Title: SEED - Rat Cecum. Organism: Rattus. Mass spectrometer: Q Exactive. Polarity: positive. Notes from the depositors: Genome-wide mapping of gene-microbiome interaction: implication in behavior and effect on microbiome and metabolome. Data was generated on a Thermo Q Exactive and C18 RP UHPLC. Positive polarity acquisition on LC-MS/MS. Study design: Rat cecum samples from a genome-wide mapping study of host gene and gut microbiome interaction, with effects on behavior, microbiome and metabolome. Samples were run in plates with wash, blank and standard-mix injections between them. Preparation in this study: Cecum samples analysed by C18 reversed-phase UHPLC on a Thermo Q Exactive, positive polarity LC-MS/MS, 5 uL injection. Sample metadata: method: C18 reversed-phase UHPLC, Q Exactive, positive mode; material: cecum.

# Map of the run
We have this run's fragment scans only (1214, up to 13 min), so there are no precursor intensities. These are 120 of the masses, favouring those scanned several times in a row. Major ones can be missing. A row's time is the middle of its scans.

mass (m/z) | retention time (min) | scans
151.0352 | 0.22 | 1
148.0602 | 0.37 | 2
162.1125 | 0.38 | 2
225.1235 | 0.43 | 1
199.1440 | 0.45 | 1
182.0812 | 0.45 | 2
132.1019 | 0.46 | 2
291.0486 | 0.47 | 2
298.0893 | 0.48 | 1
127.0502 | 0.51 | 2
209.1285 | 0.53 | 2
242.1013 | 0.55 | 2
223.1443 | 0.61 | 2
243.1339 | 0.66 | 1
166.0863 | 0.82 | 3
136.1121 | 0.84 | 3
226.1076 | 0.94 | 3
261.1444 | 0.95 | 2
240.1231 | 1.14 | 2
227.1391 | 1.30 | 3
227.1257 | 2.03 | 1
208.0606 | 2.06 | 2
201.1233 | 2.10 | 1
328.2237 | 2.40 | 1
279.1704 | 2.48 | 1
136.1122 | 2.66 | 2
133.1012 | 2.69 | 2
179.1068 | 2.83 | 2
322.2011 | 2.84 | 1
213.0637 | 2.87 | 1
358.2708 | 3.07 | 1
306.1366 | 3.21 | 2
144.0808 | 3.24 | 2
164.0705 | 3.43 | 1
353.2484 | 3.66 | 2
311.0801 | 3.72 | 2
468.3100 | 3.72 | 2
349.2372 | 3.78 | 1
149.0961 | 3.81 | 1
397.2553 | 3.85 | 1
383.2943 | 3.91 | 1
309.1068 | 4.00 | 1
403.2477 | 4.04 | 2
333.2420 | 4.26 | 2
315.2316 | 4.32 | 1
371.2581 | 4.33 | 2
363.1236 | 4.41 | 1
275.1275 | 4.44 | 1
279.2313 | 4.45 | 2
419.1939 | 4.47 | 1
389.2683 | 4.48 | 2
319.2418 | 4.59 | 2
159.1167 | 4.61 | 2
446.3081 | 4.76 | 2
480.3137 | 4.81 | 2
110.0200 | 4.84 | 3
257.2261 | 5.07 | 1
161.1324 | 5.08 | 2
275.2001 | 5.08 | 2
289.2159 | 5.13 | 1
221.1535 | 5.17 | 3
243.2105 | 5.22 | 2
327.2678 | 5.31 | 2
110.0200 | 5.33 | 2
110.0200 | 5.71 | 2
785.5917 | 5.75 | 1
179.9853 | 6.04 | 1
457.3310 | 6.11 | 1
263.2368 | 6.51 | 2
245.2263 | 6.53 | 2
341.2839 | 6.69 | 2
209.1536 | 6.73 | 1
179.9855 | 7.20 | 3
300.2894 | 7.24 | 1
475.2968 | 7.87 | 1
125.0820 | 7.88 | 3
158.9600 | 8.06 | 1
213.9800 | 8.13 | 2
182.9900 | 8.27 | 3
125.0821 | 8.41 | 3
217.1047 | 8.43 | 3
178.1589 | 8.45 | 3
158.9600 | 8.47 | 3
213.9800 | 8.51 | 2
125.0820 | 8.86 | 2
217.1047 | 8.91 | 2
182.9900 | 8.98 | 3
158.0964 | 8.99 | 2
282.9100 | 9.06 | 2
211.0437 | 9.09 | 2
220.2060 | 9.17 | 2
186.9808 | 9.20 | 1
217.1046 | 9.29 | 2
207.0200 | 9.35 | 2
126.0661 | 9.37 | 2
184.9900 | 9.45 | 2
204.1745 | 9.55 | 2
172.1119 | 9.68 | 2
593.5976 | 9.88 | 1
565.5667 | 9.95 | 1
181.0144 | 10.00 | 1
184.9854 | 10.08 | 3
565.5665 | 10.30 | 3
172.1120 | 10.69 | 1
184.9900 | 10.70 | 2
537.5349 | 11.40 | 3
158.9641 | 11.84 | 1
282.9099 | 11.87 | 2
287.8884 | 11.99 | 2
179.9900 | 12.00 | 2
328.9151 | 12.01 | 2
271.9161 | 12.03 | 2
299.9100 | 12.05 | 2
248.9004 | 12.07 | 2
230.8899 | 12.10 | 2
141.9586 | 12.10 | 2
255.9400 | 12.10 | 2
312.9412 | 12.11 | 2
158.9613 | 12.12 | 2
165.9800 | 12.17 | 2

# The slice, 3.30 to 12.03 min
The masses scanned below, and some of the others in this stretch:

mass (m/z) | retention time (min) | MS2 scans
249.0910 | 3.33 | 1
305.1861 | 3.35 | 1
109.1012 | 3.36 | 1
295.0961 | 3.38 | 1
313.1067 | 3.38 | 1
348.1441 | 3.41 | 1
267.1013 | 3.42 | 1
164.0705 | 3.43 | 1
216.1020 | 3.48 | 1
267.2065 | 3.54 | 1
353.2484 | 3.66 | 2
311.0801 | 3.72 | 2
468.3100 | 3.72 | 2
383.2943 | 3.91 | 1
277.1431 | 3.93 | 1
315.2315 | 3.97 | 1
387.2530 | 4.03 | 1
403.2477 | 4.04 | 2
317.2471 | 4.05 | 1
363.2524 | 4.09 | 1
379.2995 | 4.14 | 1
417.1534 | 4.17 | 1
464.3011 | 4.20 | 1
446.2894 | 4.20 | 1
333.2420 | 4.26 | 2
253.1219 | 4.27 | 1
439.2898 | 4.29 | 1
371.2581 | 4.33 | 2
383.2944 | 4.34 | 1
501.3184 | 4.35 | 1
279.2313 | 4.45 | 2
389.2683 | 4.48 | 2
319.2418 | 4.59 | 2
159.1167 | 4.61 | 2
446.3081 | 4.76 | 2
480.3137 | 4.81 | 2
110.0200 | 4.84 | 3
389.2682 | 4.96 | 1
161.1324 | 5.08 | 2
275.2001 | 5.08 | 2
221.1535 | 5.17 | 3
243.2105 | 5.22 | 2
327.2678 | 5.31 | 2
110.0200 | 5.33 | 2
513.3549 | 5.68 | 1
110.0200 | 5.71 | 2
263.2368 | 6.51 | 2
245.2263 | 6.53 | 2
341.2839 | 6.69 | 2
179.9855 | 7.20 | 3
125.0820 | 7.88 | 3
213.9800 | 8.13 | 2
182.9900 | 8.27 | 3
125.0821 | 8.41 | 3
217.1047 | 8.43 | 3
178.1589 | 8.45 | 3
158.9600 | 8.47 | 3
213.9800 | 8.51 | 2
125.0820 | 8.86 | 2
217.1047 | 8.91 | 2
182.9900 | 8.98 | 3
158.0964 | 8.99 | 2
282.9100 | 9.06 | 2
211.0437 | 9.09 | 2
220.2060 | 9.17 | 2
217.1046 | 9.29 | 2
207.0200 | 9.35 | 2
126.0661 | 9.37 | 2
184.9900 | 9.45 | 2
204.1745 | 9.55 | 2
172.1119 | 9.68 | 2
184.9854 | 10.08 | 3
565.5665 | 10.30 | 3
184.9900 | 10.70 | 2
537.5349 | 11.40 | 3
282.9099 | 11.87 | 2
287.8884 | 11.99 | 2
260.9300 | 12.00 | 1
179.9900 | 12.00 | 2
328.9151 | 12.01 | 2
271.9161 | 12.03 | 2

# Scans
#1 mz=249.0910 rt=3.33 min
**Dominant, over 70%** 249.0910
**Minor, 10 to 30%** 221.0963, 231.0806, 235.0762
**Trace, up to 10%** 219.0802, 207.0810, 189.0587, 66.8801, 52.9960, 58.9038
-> Ion formula C17H13O2+; adduct and structure open. Estimated probability 1.00.
Fragment ions: m/z 207.0810 C15H11O+ loss of C2H2O | m/z 219.0802 C16H11O+ loss of CH2O | m/z 221.0963 C16H13O+ loss of CO | m/z 231.0806 C17H11O+ loss of H2O | m/z 235.0762 C16H11O2+ loss of CH2 | m/z 249.0910 C17H13O2+ (precursor)

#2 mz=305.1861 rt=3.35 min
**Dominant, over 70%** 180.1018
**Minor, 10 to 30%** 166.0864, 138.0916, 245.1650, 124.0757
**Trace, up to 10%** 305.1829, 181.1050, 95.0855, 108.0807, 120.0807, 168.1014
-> Ion formula C17H25N2O3+; adduct and structure open. Estimated probability 0.98.
Fragment ions: m/z 124.0757 C7H10NO+ loss of C10H15NO2 | m/z 138.0916 C8H12NO+ loss of C9H13NO2 | m/z 166.0864 C9H12NO2+ loss of C8H13NO | m/z 180.1018 C10H14NO2+ loss of C7H11NO | m/z 245.1650 C15H21N2O+ loss of C2H4O2 | m/z 305.1829 C17H25N2O3+ (precursor)

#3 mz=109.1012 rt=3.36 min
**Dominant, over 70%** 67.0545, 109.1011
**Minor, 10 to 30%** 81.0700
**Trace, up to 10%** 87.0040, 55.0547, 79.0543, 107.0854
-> Ion formula C8H13+; adduct and structure open. Estimated probability 1.00.
Fragment ions: m/z 55.0547 C4H7+ loss of C4H6 | m/z 67.0545 C5H7+ loss of C3H6 | m/z 79.0543 C6H7+ loss of C2H6 | m/z 81.0700 C6H9+ loss of C2H4 | m/z 109.1011 C8H13+ (precursor)

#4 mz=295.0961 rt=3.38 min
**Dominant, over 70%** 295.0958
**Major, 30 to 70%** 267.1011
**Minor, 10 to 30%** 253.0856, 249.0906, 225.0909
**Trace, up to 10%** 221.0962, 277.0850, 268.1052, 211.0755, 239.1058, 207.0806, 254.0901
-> Ion formula C18H15O4+; adduct and structure open. Estimated probability 1.00.
Fragment ions: m/z 207.0806 C15H11O+ loss of C3H4O3 | m/z 211.0755 C14H11O2+ loss of C4H4O2 | m/z 221.0962 C16H13O+ loss of C2H2O3 | m/z 225.0909 C15H13O2+ loss of C3H2O2 | m/z 239.1058 C16H15O2+ loss of C2O2 | m/z 249.0906 C17H13O2+ loss of CH2O2 | m/z 253.0856 C16H13O3+ loss of C2H2O | m/z 267.1011 C17H15O3+ loss of CO | m/z 277.0850 C18H13O3+ loss of H2O | m/z 295.0958 C18H15O4+ (precursor)

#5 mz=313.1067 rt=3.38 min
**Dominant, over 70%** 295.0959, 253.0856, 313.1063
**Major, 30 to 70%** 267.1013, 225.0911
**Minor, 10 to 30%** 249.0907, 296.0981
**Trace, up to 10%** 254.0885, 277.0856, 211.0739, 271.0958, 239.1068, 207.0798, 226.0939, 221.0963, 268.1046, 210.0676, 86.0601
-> C18H17O5+; most likely C18H16O5 as [M+H]+. No structure assigned. Estimated probability 0.90.
Fragment ions: m/z 207.0798 C15H11O+ loss of C3H6O4 | m/z 221.0963 C16H13O+ loss of C2H4O4 | m/z 225.0911 C15H13O2+ loss of C3H4O3 | m/z 239.1068 C16H15O2+ loss of C2H2O3 | m/z 249.0907 C17H13O2+ loss of CH2O2 + H2O | m/z 253.0856 C16H13O3+ loss of C2H4O2 | m/z 267.1013 C17H15O3+ loss of CH2O2 | m/z 271.0958 C16H15O4+ loss of C2H2O | m/z 277.0856 C18H13O3+ loss of 2 H2O | m/z 295.0959 C18H15O4+ loss of H2O | m/z 313.1063 C18H17O5+ (precursor)

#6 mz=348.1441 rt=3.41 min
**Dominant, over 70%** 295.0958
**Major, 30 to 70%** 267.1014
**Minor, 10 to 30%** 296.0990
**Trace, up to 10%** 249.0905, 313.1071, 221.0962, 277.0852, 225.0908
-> Ion formula C18H22NO6+; adduct and structure open. Estimated probability 0.99.
Fragment ions: m/z 221.0962 C16H13O+ | m/z 249.0905 C17H13O2+ | m/z 267.1014 C17H15O3+ | m/z 295.0958 C18H15O4+ loss of 2 H2O + NH3 | m/z 313.1071 C18H17O5+ loss of H2O + NH3

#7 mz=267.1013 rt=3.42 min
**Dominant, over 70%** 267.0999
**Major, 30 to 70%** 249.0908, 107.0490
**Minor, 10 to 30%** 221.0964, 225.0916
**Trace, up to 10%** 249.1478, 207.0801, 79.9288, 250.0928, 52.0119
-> Ion formula C17H15O3+; adduct and structure open. Estimated probability 1.00.
Fragment ions: m/z 107.0490 C7H7O+ loss of C10H8O2 | m/z 207.0801 C15H11O+ loss of C2H4O2 | m/z 221.0964 C16H13O+ loss of CH2O2 | m/z 225.0916 C15H13O2+ loss of C2H2O | m/z 249.0908 C17H13O2+ loss of H2O | m/z 267.0999 C17H15O3+ (precursor)

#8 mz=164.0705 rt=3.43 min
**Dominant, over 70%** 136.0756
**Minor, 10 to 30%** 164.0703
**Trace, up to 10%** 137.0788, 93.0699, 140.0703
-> Ion formula C9H10NO2+; adduct and structure open. Estimated probability 0.99.
Fragment ions: m/z 136.0756 C8H10NO+ loss of CO | m/z 164.0703 C9H10NO2+ (precursor)

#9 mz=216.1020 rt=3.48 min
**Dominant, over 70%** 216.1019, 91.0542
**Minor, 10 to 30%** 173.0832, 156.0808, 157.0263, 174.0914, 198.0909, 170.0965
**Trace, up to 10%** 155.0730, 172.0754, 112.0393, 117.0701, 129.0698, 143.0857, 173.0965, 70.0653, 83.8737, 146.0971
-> Ion formula C13H14NO2+; adduct and structure open. Estimated probability 0.99.
Fragment ions: m/z 70.0653 C4H8N+ loss of C9H6O2 | m/z 91.0542 C7H7+ loss of C6H7NO2 | m/z 112.0393 C5H6NO2+ loss of C8H8 | m/z 117.0701 C9H9+ loss of C4H5NO2 | m/z 129.0698 C10H9+ loss of C3H5NO2 | m/z 143.0857 C11H11+ loss of C2H3NO2 | m/z 156.0808 C11H10N+ loss of C2H4O2 | m/z 170.0965 C12H12N+ loss of CH2O2 | m/z 172.0754 C11H10NO+ loss of C2H4O | m/z 173.0832 C11H11NO+• | m/z 173.0965 C12H13O+ loss of HNCO | m/z 174.0914 C11H12NO+ loss of C2H2O | m/z 198.0909 C13H12NO+ loss of H2O | m/z 216.1019 C13H14NO2+ (precursor)

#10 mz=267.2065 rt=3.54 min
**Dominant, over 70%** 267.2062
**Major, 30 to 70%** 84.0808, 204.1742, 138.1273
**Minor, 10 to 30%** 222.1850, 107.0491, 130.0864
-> C15H27N2O2+; most likely C15H26N2O2 as [M+H]+. No structure assigned. Estimated probability 0.95.
Structure candidates for C15H26N2O2 [M+H]+, most likely first: 2-amino-6-(2-pentylpyrrol-1-yl)hexanoic acid, CCCCCc1cccn1CCCCC(N)C(=O)O (0.38) | CCCC=CCC=CC=NCCCCC(N)C(=O)O (in silico) (0.03) | something else (0.59)
Fragment ions: m/z 84.0808 C5H10N+ loss of C10H17NO2 | m/z 107.0491 C7H7O+ loss of C8H20N2O | m/z 130.0864 C6H12NO2+ loss of C9H15N | m/z 138.1273 C9H16N+ loss of C6H11NO2 | m/z 204.1742 C14H22N+ loss of CH5NO2 | m/z 222.1850 C14H24NO+ loss of CH3NO | m/z 267.2062 C15H27N2O2+ (precursor)

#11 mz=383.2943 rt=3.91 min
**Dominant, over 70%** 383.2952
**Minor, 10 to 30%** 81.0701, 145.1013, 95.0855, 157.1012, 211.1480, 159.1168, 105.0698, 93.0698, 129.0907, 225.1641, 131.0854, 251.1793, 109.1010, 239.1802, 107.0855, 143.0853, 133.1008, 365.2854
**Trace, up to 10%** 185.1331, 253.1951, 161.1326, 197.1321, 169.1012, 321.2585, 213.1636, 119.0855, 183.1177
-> Ion formula C26H39O2+; adduct and structure open. Estimated probability 1.00.
Fragment ions: m/z 81.0701 C6H9+ | m/z 93.0698 C7H9+ | m/z 95.0855 C7H11+ | m/z 105.0698 C8H9+ | m/z 107.0855 C8H11+ | m/z 109.1010 C8H13+ | m/z 119.0855 C9H11+ | m/z 129.0907 C7H13O2+ | m/z 131.0854 C10H11+ | m/z 133.1008 C10H13+ | m/z 143.0853 C11H11+ | m/z 145.1013 C11H13+ | m/z 157.1012 C12H13+ | m/z 159.1168 C12H15+ | m/z 161.1326 C12H17+ | m/z 169.1012 C13H13+ | m/z 183.1177 C14H15+ | m/z 185.1331 C14H17+ loss of C12H22O2 | m/z 197.1321 C15H17+ loss of C11H22O2 | m/z 211.1480 C16H19+ loss of C10H20O2 | m/z 213.1636 C16H21+ loss of C10H18O2 | m/z 225.1641 C17H21+ loss of C9H18O2 | m/z 239.1802 C18H23+ loss of C8H16O2 | m/z 251.1793 C19H23+ loss of C7H16O2 | m/z 253.1951 C19H25+ loss of C7H14O2 | m/z 321.2585 C24H33+ loss of C2H6O2 | m/z 365.2854 C26H37O+ loss of H2O | m/z 383.2952 C26H39O2+ (precursor)

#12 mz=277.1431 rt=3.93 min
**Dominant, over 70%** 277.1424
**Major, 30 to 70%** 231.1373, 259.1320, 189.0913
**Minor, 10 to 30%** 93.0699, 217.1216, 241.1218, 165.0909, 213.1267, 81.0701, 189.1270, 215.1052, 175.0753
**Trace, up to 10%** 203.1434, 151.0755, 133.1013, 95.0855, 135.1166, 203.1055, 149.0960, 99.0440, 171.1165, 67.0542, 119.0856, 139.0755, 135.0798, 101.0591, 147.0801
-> Ion formula C16H21O4+; adduct and structure open. Estimated probability 0.99.
Structure candidates, most likely first: CC(=CCC1=C(C)C(=O)C(C)=C(C)C1=O)CCC(=O)O as [M+H]+ (0.23) | CC1=C(C)C(=O)C(CCC2(C)CCC(=O)O2)=C(C)C1=O as [M+H]+ (0.13) | Tocopheronic acid, CC1=C(C)C(=O)C(CCC(C)(O)CCC(=O)O)=C(C)C1=O as [M+H-H2O]+ (0.10) | something else (0.54)
Fragment ions: m/z 67.0542 C5H7+ | m/z 81.0701 C6H9+ loss of C10H12O4 | m/z 93.0699 C7H9+ loss of C9H12O4 | m/z 95.0855 C7H11+ loss of C9H10O4 | m/z 99.0440 C5H7O2+ loss of C11H14O2 | m/z 101.0591 C5H9O2+ loss of C11H12O2 | m/z 119.0856 C9H11+ loss of C7H10O4 | m/z 133.1013 C10H13+ loss of C6H8O4 | m/z 135.0798 C9H11O+ loss of C7H10O3 | m/z 135.1166 C10H15+ loss of C6H6O4 | m/z 139.0755 C8H11O2+ loss of C8H10O2 | m/z 147.0801 C10H11O+ loss of C6H10O3 | m/z 149.0960 C10H13O+ loss of C6H8O3 | m/z 151.0755 C9H11O2+ loss of C7H10O2 | m/z 165.0909 C10H13O2+ loss of C6H8O2 | m/z 171.1165 C13H15+ loss of C3H6O4 | m/z 175.0753 C11H11O2+ loss of C5H10O2 | m/z 189.0913 C12H13O2+ loss of C4H8O2 | m/z 189.1270 C13H17O+ loss of C3H4O3 | m/z 203.1434 C14H19O+ loss of C2H2O3 | m/z 213.1267 C15H17O+ loss of CH2O2 + H2O | m/z 217.1216 C14H17O2+ loss of C2H4O2 | m/z 231.1373 C15H19O2+ loss of CH2O2 | m/z 241.1218 C16H17O2+ loss of 2 H2O | m/z 259.1320 C16H19O3+ loss of H2O | m/z 277.1424 C16H21O4+ (precursor)

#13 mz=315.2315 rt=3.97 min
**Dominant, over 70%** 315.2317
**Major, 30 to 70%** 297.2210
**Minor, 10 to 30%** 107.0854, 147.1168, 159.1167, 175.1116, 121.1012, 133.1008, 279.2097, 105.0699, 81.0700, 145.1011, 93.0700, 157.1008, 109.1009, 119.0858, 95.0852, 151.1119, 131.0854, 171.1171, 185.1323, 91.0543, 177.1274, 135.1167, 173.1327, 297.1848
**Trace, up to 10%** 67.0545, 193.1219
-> Level 3: related to the [M+H-H2O]+ ion of 9-acetyl-17-hydroxy-10,14-dimethyl-20-oxahexacyclo[11.9.0.0<2,10>.0<4,9>.0<14, 19>.0<19,21>]docosane, CC(=O)C12CCCCC1CC1C3CC4OC45CC(O)CCC5(C)C3CCC12C, with -C4H6 (-54.0470 Da). Ion formula C21H31O2+. The scaffold is a hypothesis.
Fragment ions: m/z 67.0545 C5H7+ | m/z 81.0700 C6H9+ | m/z 91.0543 C7H7+ | m/z 93.0700 C7H9+ | m/z 95.0852 C7H11+ | m/z 105.0699 C8H9+ | m/z 107.0854 C8H11+ | m/z 109.1009 C8H13+ | m/z 119.0858 C9H11+ loss of C12H20O2 | m/z 121.1012 C9H13+ loss of C12H18O2 | m/z 131.0854 C10H11+ loss of C11H20O2 | m/z 133.1008 C10H13+ loss of C11H18O2 | m/z 135.1167 C10H15+ loss of C11H16O2 | m/z 145.1011 C11H13+ loss of C10H18O2 | m/z 147.1168 C11H15+ loss of C10H16O2 | m/z 151.1119 C10H15O+ loss of C11H16O | m/z 157.1008 C12H13+ loss of C9H18O2 | m/z 159.1167 C12H15+ loss of C9H16O2 | m/z 171.1171 C13H15+ loss of C8H16O2 | m/z 173.1327 C13H17+ loss of C8H14O2 | m/z 177.1274 C12H17O+ loss of C9H14O | m/z 185.1323 C14H17+ loss of C7H14O2 | m/z 279.2097 C21H27+ loss of 2 H2O | m/z 297.2210 C21H29O+ loss of H2O | m/z 315.2317 C21H31O2+ (precursor)

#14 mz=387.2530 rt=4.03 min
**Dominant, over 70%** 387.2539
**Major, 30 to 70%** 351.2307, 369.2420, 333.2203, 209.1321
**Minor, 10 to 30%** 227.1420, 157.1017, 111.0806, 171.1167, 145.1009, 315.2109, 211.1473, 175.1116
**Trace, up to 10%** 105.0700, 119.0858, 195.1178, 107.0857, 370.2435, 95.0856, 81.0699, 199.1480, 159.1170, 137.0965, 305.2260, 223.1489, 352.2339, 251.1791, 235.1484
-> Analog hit: 3alpha,6beta,7beta,12alpha-Tetrahydroxy-5beta-cholan-24-oic Acid | CC(CCC(=O)O)C1CCC2C3C(O)C(O)C4CC(O)CCC4(C)C3CC(O)C12C | [M+H-2H2O]+ | delta -2.0157 | -H2. Ion formula C24H35O4+. The formula is firmer than the structure.
Fragment ions: m/z 95.0856 C7H11+ | m/z 105.0700 C8H9+ | m/z 107.0857 C8H11+ | m/z 119.0858 C9H11+ | m/z 145.1009 C11H13+ | m/z 157.1017 C12H13+ | m/z 159.1170 C12H15+ | m/z 171.1167 C13H15+ | m/z 175.1116 C12H15O+ | m/z 199.1480 C15H19+ loss of C9H16O4 | m/z 209.1321 C16H17+ loss of C8H18O4 | m/z 211.1473 C16H19+ loss of C8H16O4 | m/z 223.1489 C17H19+ loss of C7H16O4 | m/z 227.1420 C16H19O+ loss of C8H16O3 | m/z 305.2260 C23H29+ | m/z 315.2109 C24H27+ | m/z 333.2203 C24H29O+ loss of 3 H2O | m/z 351.2307 C24H31O2+ loss of 2 H2O | m/z 369.2420 C24H33O3+ loss of H2O | m/z 387.2539 C24H35O4+ (precursor)

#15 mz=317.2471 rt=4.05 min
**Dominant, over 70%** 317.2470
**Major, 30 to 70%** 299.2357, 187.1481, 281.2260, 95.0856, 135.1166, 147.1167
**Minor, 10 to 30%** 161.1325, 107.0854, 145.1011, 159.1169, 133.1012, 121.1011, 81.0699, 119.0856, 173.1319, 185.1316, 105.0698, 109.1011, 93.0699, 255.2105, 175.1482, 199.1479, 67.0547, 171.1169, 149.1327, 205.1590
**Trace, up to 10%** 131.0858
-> [M+H]+ of C21H32O2. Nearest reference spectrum pregnenolone, CC(=O)C1CCC2C3CC=C4CC(O)CCC4(C)C3CCC12C; the fit is partial, so an isomer is as likely.
Fragment ions: m/z 67.0547 C5H7+ | m/z 81.0699 C6H9+ | m/z 93.0699 C7H9+ | m/z 95.0856 C7H11+ | m/z 105.0698 C8H9+ | m/z 107.0854 C8H11+ | m/z 109.1011 C8H13+ | m/z 119.0856 C9H11+ loss of C12H22O2 | m/z 121.1011 C9H13+ loss of C12H20O2 | m/z 131.0858 C10H11+ loss of C11H22O2 | m/z 133.1012 C10H13+ loss of C11H20O2 | m/z 135.1166 C10H15+ loss of C11H18O2 | m/z 145.1011 C11H13+ loss of C10H20O2 | m/z 147.1167 C11H15+ loss of C10H18O2 | m/z 149.1327 C11H17+ loss of C10H16O2 | m/z 159.1169 C12H15+ loss of C9H18O2 | m/z 161.1325 C12H17+ loss of C9H16O2 | m/z 171.1169 C13H15+ loss of C8H18O2 | m/z 173.1319 C13H17+ loss of C8H16O2 | m/z 175.1482 C13H19+ loss of C8H14O2 | m/z 185.1316 C14H17+ loss of C7H16O2 | m/z 187.1481 C14H19+ loss of C7H14O2 | m/z 199.1479 C15H19+ loss of C6H14O2 | m/z 255.2105 C19H27+ loss of C2H6O2 | m/z 281.2260 C21H29+ loss of 2 H2O | m/z 299.2357 C21H31O+ loss of H2O | m/z 317.2470 C21H33O2+ (precursor)

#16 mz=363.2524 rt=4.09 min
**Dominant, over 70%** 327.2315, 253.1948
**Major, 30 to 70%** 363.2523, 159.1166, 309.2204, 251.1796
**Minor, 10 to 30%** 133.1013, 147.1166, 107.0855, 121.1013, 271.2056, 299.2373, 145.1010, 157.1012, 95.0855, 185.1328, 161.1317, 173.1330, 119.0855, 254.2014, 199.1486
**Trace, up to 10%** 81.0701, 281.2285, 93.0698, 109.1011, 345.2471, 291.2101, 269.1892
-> C22H35O4+; most likely C22H34O4 as [M+H]+. No structure assigned. Estimated probability 0.83. Likely class: Steroids and steroid derivatives.
Structure candidates, most likely first: Dinorhyocholic acid, CC(C(=O)O)C1CCC2C3C(O)C(O)C4CC(O)CCC4(C)C3CCC12C as [M+H-H2O]+ (0.12) | CC1C(=O)OC2CC3C4CCC5CC(O)C(O)CC5(C)C4CCC3(C)C21 as [M+H]+ (0.09) | CC(C(=O)O)C1CCC2C3CCC4CC(O)CCC4(C)C3C(=O)CC12C as [M+H]+ (0.08) | Dinoravicholic acid, CC(C(=O)O)C1C(O)CC2C3C(O)CC4CC(O)CCC4(C)C3CCC21C as [M+H-H2O]+ (0.07) | something else (0.64)
Fragment ions: m/z 81.0701 C6H9+ | m/z 93.0698 C7H9+ | m/z 95.0855 C7H11+ | m/z 107.0855 C8H11+ | m/z 109.1011 C8H13+ | m/z 119.0855 C9H11+ | m/z 121.1013 C9H13+ | m/z 133.1013 C10H13+ | m/z 145.1010 C11H13+ | m/z 147.1166 C11H15+ | m/z 157.1012 C12H13+ | m/z 159.1166 C12H15+ | m/z 161.1317 C12H17+ | m/z 173.1330 C13H17+ loss of C9H18O4 | m/z 185.1328 C14H17+ loss of C8H18O4 | m/z 199.1486 C15H19+ loss of C7H16O4 | m/z 251.1796 C19H23+ | m/z 253.1948 C19H25+ | m/z 269.1892 C19H25O+ | m/z 271.2056 C19H27O+ loss of C3H8O3 | m/z 291.2101 C22H27+ | m/z 299.2373 C21H31O+ loss of CH2O2 + H2O | m/z 309.2204 C22H29O+ loss of 3 H2O | m/z 327.2315 C22H31O2+ loss of 2 H2O | m/z 363.2523 C22H35O4+ (precursor)

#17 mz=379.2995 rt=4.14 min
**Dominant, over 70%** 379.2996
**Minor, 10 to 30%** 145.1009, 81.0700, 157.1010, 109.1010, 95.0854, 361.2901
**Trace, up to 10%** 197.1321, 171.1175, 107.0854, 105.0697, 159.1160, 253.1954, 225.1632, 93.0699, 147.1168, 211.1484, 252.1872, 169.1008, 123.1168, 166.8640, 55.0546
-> Ion formula C27H39O+; adduct and structure open. Estimated probability 1.00.
Fragment ions: m/z 55.0546 C4H7+ | m/z 81.0700 C6H9+ | m/z 93.0699 C7H9+ | m/z 95.0854 C7H11+ | m/z 105.0697 C8H9+ | m/z 107.0854 C8H11+ | m/z 109.1010 C8H13+ | m/z 123.1168 C9H15+ | m/z 145.1009 C11H13+ | m/z 147.1168 C11H15+ | m/z 157.1010 C12H13+ | m/z 159.1160 C12H15+ | m/z 169.1008 C13H13+ | m/z 171.1175 C13H15+ | m/z 197.1321 C15H17+ loss of C12H22O | m/z 211.1484 C16H19+ loss of C11H20O | m/z 225.1632 C17H21+ loss of C10H18O | m/z 252.1872 C19H24+• | m/z 253.1954 C19H25+ loss of C8H14O | m/z 361.2901 C27H37+ loss of H2O | m/z 379.2996 C27H39O+ (precursor)

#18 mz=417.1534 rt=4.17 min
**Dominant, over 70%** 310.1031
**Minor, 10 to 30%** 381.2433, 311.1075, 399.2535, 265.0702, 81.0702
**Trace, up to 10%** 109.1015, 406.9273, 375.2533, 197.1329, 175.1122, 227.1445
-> Fragments with one fitting formula: 109.1015 C8H13+, 81.0702 C6H9+.

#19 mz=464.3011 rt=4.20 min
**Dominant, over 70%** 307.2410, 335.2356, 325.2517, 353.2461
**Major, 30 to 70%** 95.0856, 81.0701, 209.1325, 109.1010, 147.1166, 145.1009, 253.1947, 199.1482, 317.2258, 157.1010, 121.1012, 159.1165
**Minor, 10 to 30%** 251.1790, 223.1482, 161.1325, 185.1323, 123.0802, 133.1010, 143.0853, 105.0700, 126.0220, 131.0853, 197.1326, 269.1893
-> C26H42NO6+; most likely C26H41NO6 as [M+H]+. No structure assigned. Estimated probability 0.96.
Structure candidates for C26H41NO6 [M+H]+, most likely first: CC(=CCC(=O)NCC(=O)O)C1CCC2C3C(O)C(O)C4CC(O)CCC4(C)C3CCC12C (in silico) (0.11) | something else (0.89)
Fragment ions: m/z 81.0701 C6H9+ | m/z 95.0856 C7H11+ | m/z 105.0700 C8H9+ | m/z 109.1010 C8H13+ | m/z 121.1012 C9H13+ | m/z 123.0802 C8H11O+ | m/z 131.0853 C10H11+ | m/z 133.1010 C10H13+ | m/z 143.0853 C11H11+ | m/z 145.1009 C11H13+ | m/z 147.1166 C11H15+ | m/z 157.1010 C12H13+ | m/z 159.1165 C12H15+ | m/z 161.1325 C12H17+ | m/z 185.1323 C14H17+ | m/z 197.1326 C15H17+ | m/z 199.1482 C15H19+ | m/z 209.1325 C16H17+ | m/z 223.1482 C17H19+ | m/z 251.1790 C19H23+ | m/z 253.1947 C19H25+ | m/z 269.1893 C19H25O+ loss of C7H17NO5 | m/z 307.2410 C23H31+ | m/z 317.2258 C24H29+ | m/z 325.2517 C23H33O+ loss of C3H9NO5 | m/z 335.2356 C24H31O+ | m/z 353.2461 C24H33O2+

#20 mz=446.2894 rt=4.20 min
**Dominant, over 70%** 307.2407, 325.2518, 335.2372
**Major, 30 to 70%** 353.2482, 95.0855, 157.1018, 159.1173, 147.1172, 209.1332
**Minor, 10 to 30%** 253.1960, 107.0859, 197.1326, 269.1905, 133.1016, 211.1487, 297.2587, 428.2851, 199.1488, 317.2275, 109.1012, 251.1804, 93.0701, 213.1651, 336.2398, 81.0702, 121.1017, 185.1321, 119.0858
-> Elutes with scan 19, and together they fit one molecule, C26H41NO6, as [M+H]+ there and [M+H-H2O]+ here. So this ion is probably C26H40NO5+.
Fragment ions: m/z 81.0702 C6H9+ | m/z 93.0701 C7H9+ | m/z 95.0855 C7H11+ | m/z 107.0859 C8H11+ | m/z 109.1012 C8H13+ | m/z 119.0858 C9H11+ | m/z 121.1017 C9H13+ | m/z 133.1016 C10H13+ | m/z 147.1172 C11H15+ | m/z 157.1018 C12H13+ | m/z 159.1173 C12H15+ | m/z 185.1321 C14H17+ | m/z 197.1326 C15H17+ | m/z 199.1488 C15H19+ | m/z 209.1332 C16H17+ | m/z 211.1487 C16H19+ | m/z 251.1804 C19H23+ loss of C7H17NO5 | m/z 253.1960 C19H25+ loss of C7H15NO5 | m/z 269.1905 C19H25O+ loss of C7H15NO4 | m/z 297.2587 C22H33+ loss of C4H7NO5 | m/z 307.2407 C23H31+ loss of C3H9NO5 | m/z 317.2275 C24H29+ | m/z 325.2518 C23H33O+ loss of C3H7NO4 | m/z 335.2372 C24H31O+ | m/z 353.2482 C24H33O2+ loss of C2H7NO3

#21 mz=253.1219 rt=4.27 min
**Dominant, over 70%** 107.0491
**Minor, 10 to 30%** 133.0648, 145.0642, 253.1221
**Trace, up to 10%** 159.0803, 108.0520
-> Ion formula C17H17O2+; adduct and structure open. Estimated probability 1.00.
Fragment ions: m/z 107.0491 C7H7O+ loss of C10H10O | m/z 133.0648 C9H9O+ loss of C8H8O | m/z 145.0642 C10H9O+ loss of C7H8O | m/z 159.0803 C11H11O+ loss of C6H6O | m/z 253.1221 C17H17O2+ (precursor)

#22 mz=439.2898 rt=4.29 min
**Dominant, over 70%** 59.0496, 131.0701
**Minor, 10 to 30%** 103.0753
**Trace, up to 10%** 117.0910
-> C21H43O9+; most likely C21H42O9 as [M+H]+. No structure assigned. Estimated probability 0.98.
Structure candidates for C21H42O9 [M+H]+, most likely first: CC(O)COC(C)COC(C)COC(C)COC(C)COC(C)COC(C)C(=O)O (in silico) (0.17) | CC(O)COC(C)COC(C)COC(C)COC(C)COC(C)COCCC(=O)O (0.08) | something else (0.75)
Fragment ions: m/z 59.0496 C3H7O+ | m/z 103.0753 C5H11O2+ | m/z 131.0701 C6H11O3+

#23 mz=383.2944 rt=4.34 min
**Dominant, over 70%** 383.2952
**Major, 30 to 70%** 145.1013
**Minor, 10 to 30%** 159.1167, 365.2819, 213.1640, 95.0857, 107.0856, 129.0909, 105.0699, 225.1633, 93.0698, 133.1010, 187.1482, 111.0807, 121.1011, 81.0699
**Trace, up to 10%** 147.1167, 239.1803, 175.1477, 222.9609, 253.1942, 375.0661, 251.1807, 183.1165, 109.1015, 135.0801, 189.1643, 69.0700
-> Ion formula C26H39O2+; adduct and structure open. Estimated probability 0.99.
Fragment ions: m/z 69.0700 C5H9+ | m/z 81.0699 C6H9+ | m/z 93.0698 C7H9+ | m/z 95.0857 C7H11+ | m/z 105.0699 C8H9+ | m/z 107.0856 C8H11+ | m/z 109.1015 C8H13+ | m/z 111.0807 C7H11O+ | m/z 121.1011 C9H13+ | m/z 129.0909 C7H13O2+ | m/z 133.1010 C10H13+ | m/z 135.0801 C9H11O+ | m/z 145.1013 C11H13+ | m/z 147.1167 C11H15+ | m/z 159.1167 C12H15+ | m/z 175.1477 C13H19+ | m/z 183.1165 C14H15+ | m/z 187.1482 C14H19+ loss of C12H20O2 | m/z 189.1643 C14H21+ loss of C12H18O2 | m/z 213.1640 C16H21+ loss of C10H18O2 | m/z 225.1633 C17H21+ loss of C9H18O2 | m/z 239.1803 C18H23+ loss of C8H16O2 | m/z 253.1942 C19H25+ loss of C7H14O2 | m/z 383.2952 C26H39O2+ (precursor)

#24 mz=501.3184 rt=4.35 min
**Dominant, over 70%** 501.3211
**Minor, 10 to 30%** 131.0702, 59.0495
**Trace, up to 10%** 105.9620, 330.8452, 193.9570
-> Fragments with one fitting formula: 131.0702 C6H11O3+, 59.0495 C3H7O+.

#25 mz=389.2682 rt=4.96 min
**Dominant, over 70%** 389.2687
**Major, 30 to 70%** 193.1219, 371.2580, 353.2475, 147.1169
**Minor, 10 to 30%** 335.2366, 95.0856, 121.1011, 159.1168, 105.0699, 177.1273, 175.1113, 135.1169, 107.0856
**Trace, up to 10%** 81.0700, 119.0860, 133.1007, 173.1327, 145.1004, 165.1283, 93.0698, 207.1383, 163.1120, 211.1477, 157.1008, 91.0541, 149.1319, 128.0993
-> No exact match. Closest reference: Deoxycholic acid, CC(CCC(=O)O)C1CCC2C3CCC4CC(O)CCC4(C)C3CC(O)C12C ([M+H-H2O]+ 375.2894), shifted by +13.9793 (+O -H2). Ion formula C24H37O4+. Treat the relationship as a lead only.
Fragment ions: m/z 81.0700 C6H9+ | m/z 91.0541 C7H7+ | m/z 93.0698 C7H9+ | m/z 95.0856 C7H11+ | m/z 105.0699 C8H9+ | m/z 107.0856 C8H11+ | m/z 119.0860 C9H11+ | m/z 121.1011 C9H13+ | m/z 133.1007 C10H13+ | m/z 135.1169 C10H15+ | m/z 145.1004 C11H13+ | m/z 147.1169 C11H15+ | m/z 149.1319 C11H17+ | m/z 157.1008 C12H13+ | m/z 159.1168 C12H15+ | m/z 163.1120 C11H15O+ | m/z 173.1327 C13H17+ | m/z 175.1113 C12H15O+ | m/z 177.1273 C12H17O+ | m/z 193.1219 C12H17O2+ loss of C12H20O2 | m/z 211.1477 C16H19+ loss of C8H18O4 | m/z 335.2366 C24H31O+ loss of 3 H2O | m/z 353.2475 C24H33O2+ loss of 2 H2O | m/z 371.2580 C24H35O3+ loss of H2O | m/z 389.2687 C24H37O4+ (precursor)

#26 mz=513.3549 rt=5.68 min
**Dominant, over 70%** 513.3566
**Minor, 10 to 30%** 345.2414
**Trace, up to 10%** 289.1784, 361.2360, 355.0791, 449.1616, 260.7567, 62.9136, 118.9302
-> C30H50NaO5+; most likely C30H50O5 as [M+Na]+. No structure assigned.

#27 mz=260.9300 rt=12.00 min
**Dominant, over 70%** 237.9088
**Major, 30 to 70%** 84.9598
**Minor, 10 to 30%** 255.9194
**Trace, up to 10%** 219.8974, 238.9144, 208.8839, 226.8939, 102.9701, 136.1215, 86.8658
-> Likely inorganic or metal-containing ion. Estimated probability 0.80.

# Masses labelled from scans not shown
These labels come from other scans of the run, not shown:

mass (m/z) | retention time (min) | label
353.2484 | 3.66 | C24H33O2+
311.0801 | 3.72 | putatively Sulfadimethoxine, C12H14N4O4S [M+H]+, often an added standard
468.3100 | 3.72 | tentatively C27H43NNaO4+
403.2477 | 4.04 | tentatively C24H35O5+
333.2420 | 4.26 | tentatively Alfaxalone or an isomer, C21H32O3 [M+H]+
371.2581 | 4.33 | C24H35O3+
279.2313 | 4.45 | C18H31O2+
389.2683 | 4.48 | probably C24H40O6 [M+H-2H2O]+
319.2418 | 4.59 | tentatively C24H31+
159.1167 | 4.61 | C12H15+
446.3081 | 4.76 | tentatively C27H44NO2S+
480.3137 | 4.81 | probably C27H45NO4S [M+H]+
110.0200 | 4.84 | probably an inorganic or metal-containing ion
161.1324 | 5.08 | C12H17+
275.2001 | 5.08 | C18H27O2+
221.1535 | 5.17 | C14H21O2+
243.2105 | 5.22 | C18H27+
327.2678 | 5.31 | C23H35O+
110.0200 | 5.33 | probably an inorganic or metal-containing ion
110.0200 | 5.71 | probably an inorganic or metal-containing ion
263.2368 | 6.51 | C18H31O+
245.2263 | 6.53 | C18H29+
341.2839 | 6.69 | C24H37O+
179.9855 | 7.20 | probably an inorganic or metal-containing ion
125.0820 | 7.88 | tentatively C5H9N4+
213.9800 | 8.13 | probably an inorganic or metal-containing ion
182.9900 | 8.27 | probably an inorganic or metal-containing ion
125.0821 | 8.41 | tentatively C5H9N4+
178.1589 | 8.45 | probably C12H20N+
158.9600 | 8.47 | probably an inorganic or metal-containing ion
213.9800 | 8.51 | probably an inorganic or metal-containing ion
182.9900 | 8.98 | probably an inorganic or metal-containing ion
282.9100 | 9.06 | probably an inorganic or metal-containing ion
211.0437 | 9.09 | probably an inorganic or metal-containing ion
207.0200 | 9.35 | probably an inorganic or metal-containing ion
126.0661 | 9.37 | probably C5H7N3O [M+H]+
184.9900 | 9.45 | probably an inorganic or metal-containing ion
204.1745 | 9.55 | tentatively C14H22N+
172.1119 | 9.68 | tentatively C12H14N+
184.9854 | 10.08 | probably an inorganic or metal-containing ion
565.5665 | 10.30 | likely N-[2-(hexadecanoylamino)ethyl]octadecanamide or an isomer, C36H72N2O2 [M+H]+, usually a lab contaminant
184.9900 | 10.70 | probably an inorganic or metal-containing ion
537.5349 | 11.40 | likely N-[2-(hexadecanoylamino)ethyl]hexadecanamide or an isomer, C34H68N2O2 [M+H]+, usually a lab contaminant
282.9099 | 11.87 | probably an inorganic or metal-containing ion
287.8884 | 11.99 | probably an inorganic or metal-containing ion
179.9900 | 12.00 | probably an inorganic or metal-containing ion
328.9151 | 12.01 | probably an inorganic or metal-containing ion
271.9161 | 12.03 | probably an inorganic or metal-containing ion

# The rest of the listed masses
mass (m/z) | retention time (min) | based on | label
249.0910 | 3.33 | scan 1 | C17H13O2+
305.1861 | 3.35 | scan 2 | C17H25N2O3+
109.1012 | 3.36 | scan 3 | C8H13+
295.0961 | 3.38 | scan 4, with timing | probably [M+H-H2O]+ of the molecule that gives 313.1067 (C18H16O5)
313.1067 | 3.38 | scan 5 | probably C18H16O5 [M+H]+
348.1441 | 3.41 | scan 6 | C18H22NO6+
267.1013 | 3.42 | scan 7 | C17H15O3+
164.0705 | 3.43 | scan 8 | C9H10NO2+
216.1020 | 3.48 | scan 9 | C13H14NO2+
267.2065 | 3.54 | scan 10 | probably C15H26N2O2 [M+H]+
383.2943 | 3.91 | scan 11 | C26H39O2+
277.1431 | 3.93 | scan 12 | C16H21O4+
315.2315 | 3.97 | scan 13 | C21H31O2+
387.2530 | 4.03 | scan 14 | C24H35O4+
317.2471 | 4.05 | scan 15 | tentatively pregnenolone or an isomer, C21H32O2 [M+H]+
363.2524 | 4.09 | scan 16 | probably C22H34O4 [M+H]+
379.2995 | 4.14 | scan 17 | C27H39O+
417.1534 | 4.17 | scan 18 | not assigned
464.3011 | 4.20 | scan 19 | probably C26H41NO6 [M+H]+
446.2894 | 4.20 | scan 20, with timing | probably [M+H-H2O]+ of the molecule that gives 464.3011 (C26H41NO6)
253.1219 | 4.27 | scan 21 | C17H17O2+
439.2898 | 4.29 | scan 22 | probably C21H42O9 [M+H]+
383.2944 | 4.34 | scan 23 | C26H39O2+
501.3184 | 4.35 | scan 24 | not assigned
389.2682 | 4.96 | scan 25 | C24H37O4+
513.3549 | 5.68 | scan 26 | probably C30H50O5 [M+Na]+
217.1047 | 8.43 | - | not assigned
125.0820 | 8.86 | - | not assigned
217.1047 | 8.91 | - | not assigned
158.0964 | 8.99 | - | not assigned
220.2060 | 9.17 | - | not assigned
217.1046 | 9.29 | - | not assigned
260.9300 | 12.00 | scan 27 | probably an inorganic or metal-containing ion

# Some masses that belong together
- At 3.38 min, 2 masses probably come from one molecule, C18H16O5: 313.1067 [M+H]+ and 295.0961 [M+H-H2O]+.
- At 4.20 min, 2 masses probably come from one molecule, C26H41NO6: 464.3011 [M+H]+ and 446.2894 [M+H-H2O]+.